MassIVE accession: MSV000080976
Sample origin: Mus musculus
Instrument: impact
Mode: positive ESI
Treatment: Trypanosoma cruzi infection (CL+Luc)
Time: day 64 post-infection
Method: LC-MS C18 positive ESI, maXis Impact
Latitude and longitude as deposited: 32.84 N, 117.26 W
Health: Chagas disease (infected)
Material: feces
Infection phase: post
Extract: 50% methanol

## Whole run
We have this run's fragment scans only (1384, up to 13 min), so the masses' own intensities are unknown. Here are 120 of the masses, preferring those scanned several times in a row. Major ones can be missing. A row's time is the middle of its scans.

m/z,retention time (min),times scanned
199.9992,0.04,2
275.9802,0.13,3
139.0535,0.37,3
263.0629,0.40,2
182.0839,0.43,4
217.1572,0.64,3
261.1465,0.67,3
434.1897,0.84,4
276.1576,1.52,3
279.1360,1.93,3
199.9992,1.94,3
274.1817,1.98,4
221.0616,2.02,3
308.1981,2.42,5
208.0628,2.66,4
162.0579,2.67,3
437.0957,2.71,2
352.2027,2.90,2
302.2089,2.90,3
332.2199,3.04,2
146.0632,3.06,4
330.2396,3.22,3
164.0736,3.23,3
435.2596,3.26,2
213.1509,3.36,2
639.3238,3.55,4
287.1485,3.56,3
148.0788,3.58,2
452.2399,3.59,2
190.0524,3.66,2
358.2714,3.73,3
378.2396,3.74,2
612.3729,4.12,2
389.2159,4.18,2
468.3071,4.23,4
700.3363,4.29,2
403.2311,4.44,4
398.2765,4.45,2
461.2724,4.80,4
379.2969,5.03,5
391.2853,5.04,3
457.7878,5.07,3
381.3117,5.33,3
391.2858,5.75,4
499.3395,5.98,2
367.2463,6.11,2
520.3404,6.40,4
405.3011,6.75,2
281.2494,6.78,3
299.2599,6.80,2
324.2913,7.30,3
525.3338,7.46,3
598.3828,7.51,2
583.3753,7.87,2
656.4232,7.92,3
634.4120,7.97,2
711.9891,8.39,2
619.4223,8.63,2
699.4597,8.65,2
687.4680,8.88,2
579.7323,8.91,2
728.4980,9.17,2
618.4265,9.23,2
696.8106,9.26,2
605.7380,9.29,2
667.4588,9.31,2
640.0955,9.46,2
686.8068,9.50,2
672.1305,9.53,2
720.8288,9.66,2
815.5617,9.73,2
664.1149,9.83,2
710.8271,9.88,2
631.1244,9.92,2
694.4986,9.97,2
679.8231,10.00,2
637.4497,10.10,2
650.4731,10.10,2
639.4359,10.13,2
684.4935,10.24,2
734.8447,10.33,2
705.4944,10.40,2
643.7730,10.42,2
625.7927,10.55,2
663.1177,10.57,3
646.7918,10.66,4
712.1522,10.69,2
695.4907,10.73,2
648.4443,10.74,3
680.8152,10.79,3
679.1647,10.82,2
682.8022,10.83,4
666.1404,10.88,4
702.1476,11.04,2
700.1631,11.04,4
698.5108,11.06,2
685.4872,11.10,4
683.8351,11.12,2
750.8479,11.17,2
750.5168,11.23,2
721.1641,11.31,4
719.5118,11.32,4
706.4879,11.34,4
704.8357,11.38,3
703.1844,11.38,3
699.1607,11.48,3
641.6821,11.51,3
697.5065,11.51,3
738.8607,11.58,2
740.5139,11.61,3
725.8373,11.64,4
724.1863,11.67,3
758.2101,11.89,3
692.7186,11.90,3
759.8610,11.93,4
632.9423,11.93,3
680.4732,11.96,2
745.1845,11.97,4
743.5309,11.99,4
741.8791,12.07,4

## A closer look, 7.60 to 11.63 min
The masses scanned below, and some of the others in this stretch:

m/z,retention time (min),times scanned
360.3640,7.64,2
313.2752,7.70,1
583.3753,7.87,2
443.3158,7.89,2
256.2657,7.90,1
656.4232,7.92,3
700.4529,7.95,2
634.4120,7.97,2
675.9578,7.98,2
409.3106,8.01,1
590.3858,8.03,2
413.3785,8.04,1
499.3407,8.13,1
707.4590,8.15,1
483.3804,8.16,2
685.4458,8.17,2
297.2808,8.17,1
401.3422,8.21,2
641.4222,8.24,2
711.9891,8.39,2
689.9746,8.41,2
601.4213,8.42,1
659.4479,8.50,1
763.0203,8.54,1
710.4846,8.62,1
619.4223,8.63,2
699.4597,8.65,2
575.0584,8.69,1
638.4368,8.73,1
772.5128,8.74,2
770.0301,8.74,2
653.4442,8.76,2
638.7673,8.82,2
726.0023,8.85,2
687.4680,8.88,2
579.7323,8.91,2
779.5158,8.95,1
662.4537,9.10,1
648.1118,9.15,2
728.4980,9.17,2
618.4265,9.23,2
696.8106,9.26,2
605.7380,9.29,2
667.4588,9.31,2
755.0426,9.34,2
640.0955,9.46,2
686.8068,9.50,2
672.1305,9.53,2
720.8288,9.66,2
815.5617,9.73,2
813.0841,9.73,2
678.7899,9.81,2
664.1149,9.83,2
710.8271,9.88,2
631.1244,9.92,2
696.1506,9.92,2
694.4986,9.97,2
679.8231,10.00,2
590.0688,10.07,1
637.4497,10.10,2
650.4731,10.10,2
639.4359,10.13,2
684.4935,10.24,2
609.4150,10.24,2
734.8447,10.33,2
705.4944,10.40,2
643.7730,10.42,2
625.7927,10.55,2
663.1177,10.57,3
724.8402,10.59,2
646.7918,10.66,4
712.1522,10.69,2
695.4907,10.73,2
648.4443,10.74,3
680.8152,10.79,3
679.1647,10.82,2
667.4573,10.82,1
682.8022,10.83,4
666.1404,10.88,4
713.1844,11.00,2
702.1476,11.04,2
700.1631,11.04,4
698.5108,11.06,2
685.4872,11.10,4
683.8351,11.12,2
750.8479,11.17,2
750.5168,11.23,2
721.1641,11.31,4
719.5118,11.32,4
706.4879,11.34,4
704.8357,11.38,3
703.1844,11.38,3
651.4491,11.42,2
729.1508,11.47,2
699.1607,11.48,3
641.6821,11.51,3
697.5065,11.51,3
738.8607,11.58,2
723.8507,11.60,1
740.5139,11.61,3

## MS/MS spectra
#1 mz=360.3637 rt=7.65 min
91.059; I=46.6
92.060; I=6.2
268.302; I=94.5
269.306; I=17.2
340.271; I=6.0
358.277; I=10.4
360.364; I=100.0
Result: Tentatively Cetalkonium, CCCCCCCCCCCCCCCC[N+](C)(C)Cc1ccccc1 or a related isomer (C25H46N, [M]+). Class: Benzene and substituted derivatives. A better scan would help confirm this.
Peaks:
268.302 C18H38N+ loss of C7H8
360.364 C25H46N+ precursor

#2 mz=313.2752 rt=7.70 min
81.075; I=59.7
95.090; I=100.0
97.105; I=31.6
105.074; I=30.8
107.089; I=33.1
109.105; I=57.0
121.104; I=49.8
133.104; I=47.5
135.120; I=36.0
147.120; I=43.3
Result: Ion formula probably C19H37O3+. A better scan would help confirm this. Some main peaks are unassigned, so the spectrum may be mixed.

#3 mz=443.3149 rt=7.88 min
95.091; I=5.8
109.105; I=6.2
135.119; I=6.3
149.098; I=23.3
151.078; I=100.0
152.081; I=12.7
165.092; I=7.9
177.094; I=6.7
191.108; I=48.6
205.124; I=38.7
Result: Tentatively CC(=CCCC1(C)CCc2c(C)c(O)cc(C)c2O1)CCC=C(C)CCCC(C)C(=O)O or a related isomer (C28H42O4, [M+H]+). Class: Prenol lipids.
Possible structures for C28H42O4 [M+H]+ (probability):
CC(=CCCC1(C)CCc2c(C)c(O)cc(C)c2O1)CCC=C(C)CCCC(C)C(=O)O 0.08
COc1cc(C)c2c(c1)CCC(C)(CCC=C(C)CCC=C(C)CCCC(C)C(=O)O)O2 0.08
CC(=CCCC1(C)CCc2cc(O)c(C)c(C)c2O1)CCC=C(C)CCCC(C)C(=O)O (in silico) 0.07
COC(=O)C(C)CCCC(C)=CCCC(C)=CCCC1(C)CCc2cc(O)cc(C)c2O1 0.04
not listed 0.73
Peaks:
135.119 C10H15+
149.098 C10H13O+
151.078 C9H11O2+
165.092 C10H13O2+
177.094 C11H13O2+
191.108 C12H15O2+
205.124 C13H17O2+

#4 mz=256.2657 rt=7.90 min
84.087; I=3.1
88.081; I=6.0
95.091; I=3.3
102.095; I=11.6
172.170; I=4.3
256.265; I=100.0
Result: C16H34NO+; most likely C16H33NO as [M+H]+. No structure assigned.

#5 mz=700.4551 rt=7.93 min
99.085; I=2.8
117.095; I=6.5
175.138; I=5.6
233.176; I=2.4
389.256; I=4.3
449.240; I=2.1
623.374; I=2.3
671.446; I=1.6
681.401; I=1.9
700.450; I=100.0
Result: No annotation.

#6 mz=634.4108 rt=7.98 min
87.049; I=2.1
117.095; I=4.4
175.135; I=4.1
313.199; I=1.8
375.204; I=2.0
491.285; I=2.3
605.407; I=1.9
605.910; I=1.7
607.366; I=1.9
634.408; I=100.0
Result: Unknown.

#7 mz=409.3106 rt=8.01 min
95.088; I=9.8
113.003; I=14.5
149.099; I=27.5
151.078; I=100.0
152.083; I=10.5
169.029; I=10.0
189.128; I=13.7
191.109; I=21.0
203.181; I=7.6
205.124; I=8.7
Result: Ranked ion formulas (unconfirmed): C20H45N2O4S+, score 0.08.

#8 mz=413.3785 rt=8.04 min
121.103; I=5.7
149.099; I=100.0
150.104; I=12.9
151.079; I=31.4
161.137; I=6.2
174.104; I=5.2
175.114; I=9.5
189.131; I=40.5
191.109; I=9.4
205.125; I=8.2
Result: Tentatively alpha-Tocopherol, Cc1c(C)c2c(c(C)c1O)CCC(C)(CCCC(C)CCCC(C)CCCC(C)C)O2 or a related isomer (C29H50O2, [M+H-H2O]+). Class: Prenol lipids.
Peaks:
121.103 C9H13+
149.099 C10H13O+
175.114 C12H15O+
189.131 C13H17O+

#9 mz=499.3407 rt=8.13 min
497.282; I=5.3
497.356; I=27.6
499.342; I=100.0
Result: Ion formula probably C29H48NaO5+. A better scan would help confirm this.

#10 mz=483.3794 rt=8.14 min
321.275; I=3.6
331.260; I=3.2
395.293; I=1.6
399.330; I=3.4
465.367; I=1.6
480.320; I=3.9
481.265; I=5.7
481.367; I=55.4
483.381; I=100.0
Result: Ion formula probably C30H52NaO3+. A better scan would help confirm this.

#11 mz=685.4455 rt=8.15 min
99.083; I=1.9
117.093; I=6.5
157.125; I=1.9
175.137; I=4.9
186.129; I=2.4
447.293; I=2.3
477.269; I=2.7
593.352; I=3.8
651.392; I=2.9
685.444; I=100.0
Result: No annotation.

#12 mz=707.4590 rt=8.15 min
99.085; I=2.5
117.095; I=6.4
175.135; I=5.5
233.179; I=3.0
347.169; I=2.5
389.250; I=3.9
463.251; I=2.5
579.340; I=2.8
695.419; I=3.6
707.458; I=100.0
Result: Ion formula probably C34H68NaO13+. A better scan would help confirm this.

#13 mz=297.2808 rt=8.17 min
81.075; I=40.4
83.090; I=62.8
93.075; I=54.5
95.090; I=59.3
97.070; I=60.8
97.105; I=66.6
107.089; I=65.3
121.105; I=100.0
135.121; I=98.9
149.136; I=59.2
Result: No annotation.

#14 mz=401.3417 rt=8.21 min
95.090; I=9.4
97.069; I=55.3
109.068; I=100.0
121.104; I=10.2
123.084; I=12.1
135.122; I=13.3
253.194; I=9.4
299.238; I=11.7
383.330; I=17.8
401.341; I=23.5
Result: C27H45O2+; most likely C27H44O2 as [M+H]+. No structure assigned. Some main peaks are unassigned, so the spectrum may be mixed.

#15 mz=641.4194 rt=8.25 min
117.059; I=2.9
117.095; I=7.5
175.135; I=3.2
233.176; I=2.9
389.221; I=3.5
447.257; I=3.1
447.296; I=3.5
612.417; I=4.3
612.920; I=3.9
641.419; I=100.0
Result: Not annotated.

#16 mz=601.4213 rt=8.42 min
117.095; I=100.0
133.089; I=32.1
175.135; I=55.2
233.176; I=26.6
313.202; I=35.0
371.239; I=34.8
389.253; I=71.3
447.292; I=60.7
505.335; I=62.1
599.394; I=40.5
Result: No annotation.

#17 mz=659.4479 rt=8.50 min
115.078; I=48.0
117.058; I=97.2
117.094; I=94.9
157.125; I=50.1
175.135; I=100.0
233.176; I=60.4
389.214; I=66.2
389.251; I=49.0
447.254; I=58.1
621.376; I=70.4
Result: Not annotated.

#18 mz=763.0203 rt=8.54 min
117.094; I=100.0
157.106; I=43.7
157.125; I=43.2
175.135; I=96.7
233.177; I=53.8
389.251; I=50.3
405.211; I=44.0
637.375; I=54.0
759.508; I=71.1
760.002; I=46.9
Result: No annotation.

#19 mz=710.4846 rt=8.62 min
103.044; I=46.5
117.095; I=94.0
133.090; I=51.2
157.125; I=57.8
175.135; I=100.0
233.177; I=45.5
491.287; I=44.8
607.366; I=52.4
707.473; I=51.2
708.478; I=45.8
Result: No confident match or formula.

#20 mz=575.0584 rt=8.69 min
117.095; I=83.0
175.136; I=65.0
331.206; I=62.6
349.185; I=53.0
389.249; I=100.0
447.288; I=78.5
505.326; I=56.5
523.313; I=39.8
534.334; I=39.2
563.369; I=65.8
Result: No confident match or formula.

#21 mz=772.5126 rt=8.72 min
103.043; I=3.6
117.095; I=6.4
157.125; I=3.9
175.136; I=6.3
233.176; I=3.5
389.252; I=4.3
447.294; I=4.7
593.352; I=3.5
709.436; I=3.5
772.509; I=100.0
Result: Not annotated.

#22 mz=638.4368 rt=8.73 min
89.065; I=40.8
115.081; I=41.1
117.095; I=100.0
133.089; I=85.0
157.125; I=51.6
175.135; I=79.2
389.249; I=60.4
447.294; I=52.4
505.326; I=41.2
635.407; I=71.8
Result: Unassigned.

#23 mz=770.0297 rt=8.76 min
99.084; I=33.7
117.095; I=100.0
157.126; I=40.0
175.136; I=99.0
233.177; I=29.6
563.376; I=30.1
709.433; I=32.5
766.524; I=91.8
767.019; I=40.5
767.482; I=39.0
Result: No confident match or formula.

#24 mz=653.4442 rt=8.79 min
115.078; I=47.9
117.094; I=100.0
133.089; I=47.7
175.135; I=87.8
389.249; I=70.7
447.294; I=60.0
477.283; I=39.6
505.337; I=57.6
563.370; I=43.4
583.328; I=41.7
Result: Not annotated.

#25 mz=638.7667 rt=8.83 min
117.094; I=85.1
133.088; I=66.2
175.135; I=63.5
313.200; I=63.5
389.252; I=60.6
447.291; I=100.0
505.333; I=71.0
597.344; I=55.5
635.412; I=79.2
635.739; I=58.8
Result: Unknown.

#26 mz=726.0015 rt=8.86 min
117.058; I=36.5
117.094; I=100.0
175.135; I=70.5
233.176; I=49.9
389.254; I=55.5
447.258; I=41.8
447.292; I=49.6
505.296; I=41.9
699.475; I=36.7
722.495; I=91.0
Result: Unassigned.

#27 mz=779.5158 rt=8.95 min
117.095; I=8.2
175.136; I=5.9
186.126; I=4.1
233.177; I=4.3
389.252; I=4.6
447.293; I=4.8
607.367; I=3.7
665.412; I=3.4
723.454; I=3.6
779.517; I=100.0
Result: Neutral losses: C4H8 to 723.454.

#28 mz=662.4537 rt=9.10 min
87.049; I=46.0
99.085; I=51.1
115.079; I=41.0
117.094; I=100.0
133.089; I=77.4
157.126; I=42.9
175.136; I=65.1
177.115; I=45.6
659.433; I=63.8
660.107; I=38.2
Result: Ion formula probably C34H64NO11+. This spectrum alone may not be enough to confirm it.

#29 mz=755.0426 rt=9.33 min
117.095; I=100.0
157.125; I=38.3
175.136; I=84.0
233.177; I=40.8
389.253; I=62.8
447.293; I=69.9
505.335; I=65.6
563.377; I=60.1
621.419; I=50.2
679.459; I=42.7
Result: Unknown.

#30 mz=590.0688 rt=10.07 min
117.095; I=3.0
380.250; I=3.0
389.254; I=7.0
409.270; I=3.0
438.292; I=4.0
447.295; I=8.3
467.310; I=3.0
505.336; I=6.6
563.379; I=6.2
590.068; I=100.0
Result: Likely inorganic or metal-containing ion. A better scan would help confirm this.

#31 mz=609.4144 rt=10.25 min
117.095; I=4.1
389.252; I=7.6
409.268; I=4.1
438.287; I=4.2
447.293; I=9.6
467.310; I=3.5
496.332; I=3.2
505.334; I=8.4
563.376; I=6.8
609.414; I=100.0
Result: Neutral losses: C2H6O to 563.376.

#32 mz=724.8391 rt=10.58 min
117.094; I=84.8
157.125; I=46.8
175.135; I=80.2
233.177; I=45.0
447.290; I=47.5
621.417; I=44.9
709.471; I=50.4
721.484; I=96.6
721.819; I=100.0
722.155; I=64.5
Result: Unassigned.

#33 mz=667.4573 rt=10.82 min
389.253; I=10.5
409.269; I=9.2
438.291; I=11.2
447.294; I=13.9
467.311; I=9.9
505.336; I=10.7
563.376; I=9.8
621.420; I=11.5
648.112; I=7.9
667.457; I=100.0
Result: Neutral losses: C2H6O to 621.420.

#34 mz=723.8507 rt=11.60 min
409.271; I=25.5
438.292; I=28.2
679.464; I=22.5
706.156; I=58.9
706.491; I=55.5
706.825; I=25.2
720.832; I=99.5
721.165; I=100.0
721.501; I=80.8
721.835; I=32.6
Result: Neutral losses: NH3 to 706.825.

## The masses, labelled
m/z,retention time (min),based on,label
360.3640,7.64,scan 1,"tentatively Cetalkonium or an isomer, C25H46N [M]+, usually a lab contaminant"
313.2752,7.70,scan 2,tentatively C19H37O3+ (the spectrum may be mixed)
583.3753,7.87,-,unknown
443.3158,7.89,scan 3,"tentatively CC(=CCCC1(C)CCc2c(C)c(O)cc(C)c2O1)CCC=C(C)CCCC(C)C(=O)O or an isomer, C28H42O4 [M+H]+"
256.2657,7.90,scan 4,probably C16H33NO [M+H]+
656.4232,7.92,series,"probably an ethoxylated polymer, in a series 44.026 Da apart in neutral mass"
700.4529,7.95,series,"probably an ethoxylated polymer, in a series 44.026 Da apart in neutral mass"
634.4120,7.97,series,"probably an ethoxylated polymer, in a series 44.026 Da apart in neutral mass"
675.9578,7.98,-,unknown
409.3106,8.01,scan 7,unknown
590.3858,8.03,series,"probably an ethoxylated polymer, in a series 44.026 Da apart in neutral mass"
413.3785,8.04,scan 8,"tentatively alpha-Tocopherol or an isomer, C29H50O2 [M+H-H2O]+"
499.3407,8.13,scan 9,tentatively C29H48NaO5+
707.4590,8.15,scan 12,tentatively C34H68NaO13+
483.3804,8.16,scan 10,tentatively C30H52NaO3+
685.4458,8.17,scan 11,unknown
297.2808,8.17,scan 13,unknown
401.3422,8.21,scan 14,probably C27H44O2 [M+H]+ (the spectrum may be mixed)
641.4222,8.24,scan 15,unknown
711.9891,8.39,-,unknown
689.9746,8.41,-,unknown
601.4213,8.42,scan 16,unknown
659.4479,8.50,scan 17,unknown
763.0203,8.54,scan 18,unknown
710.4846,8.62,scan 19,unknown
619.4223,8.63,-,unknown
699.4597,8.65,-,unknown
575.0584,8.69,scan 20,unknown
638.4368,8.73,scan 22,unknown
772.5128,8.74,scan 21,unknown
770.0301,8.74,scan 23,unknown
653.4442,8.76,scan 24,unknown
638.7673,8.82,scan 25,unknown
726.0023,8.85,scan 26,unknown
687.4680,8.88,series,"probably an ethoxylated polymer, in a series 44.026 Da apart in neutral mass"
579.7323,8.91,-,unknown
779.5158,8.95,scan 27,unknown
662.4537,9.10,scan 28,tentatively C34H64NO11+
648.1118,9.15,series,"probably an ethoxylated polymer, in a series 44.026 Da apart in neutral mass"
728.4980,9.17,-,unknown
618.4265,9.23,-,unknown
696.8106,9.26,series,"probably an ethoxylated polymer, in a series 44.026 Da apart in neutral mass"
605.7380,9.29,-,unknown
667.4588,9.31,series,"probably an ethoxylated polymer, in a series 44.026 Da apart in neutral mass"
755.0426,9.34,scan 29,unknown
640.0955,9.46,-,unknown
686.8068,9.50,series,"probably an ethoxylated polymer, in a series 44.026 Da apart in neutral mass"
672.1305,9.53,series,"probably an ethoxylated polymer, in a series 44.026 Da apart in neutral mass"
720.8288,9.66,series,"probably an ethoxylated polymer, in a series 44.026 Da apart in neutral mass"
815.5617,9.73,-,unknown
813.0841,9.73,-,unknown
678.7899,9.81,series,"probably an ethoxylated polymer, in a series 44.026 Da apart in neutral mass"
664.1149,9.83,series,"probably an ethoxylated polymer, in a series 44.026 Da apart in neutral mass"
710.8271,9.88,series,"probably an ethoxylated polymer, in a series 44.026 Da apart in neutral mass"
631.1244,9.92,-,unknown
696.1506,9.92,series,"probably an ethoxylated polymer, in a series 44.026 Da apart in neutral mass"
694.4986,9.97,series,"probably an ethoxylated polymer, in a series 44.026 Da apart in neutral mass"
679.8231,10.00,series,"probably an ethoxylated polymer, in a series 44.026 Da apart in neutral mass"
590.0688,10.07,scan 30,probably an inorganic or metal-containing ion
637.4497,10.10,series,"probably an ethoxylated polymer, in a series 44.026 Da apart in neutral mass"
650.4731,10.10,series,"probably an ethoxylated polymer, in a series 44.026 Da apart in neutral mass"
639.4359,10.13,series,"probably an ethoxylated polymer, in a series 44.026 Da apart in neutral mass"
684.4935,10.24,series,"probably an ethoxylated polymer, in a series 44.026 Da apart in neutral mass"
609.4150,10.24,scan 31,unknown
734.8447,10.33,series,"probably an ethoxylated polymer, in a series 44.026 Da apart in neutral mass"
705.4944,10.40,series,"probably an ethoxylated polymer, in a series 44.026 Da apart in neutral mass"
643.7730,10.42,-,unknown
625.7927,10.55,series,"probably an ethoxylated polymer, in a series 44.026 Da apart in neutral mass"
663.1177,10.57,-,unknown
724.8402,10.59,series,"probably an ethoxylated polymer, in a series 44.026 Da apart in neutral mass"
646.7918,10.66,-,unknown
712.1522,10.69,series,"probably an ethoxylated polymer, in a series 44.026 Da apart in neutral mass"
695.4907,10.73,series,"probably an ethoxylated polymer, in a series 44.026 Da apart in neutral mass"
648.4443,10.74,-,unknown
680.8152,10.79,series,"probably an ethoxylated polymer, in a series 44.026 Da apart in neutral mass"
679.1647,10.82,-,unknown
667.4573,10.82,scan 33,unknown
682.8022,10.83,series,"probably an ethoxylated polymer, in a series 44.026 Da apart in neutral mass"
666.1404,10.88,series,"probably an ethoxylated polymer, in a series 44.026 Da apart in neutral mass"
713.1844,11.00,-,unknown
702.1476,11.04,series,"probably an ethoxylated polymer, in a series 44.026 Da apart in neutral mass"
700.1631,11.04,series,"probably an ethoxylated polymer, in a series 44.026 Da apart in neutral mass"
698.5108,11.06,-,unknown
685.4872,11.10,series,"probably an ethoxylated polymer, in a series 44.026 Da apart in neutral mass"
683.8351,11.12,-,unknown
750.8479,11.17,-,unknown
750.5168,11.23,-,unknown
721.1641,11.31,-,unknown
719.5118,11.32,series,"probably an ethoxylated polymer, in a series 44.026 Da apart in neutral mass"
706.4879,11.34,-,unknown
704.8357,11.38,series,"probably an ethoxylated polymer, in a series 44.026 Da apart in neutral mass"
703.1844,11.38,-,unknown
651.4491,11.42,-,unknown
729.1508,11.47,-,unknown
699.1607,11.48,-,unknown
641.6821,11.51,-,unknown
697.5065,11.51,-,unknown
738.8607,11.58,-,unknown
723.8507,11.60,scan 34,unknown
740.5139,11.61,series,"probably an ethoxylated polymer, in a series 44.026 Da apart in neutral mass"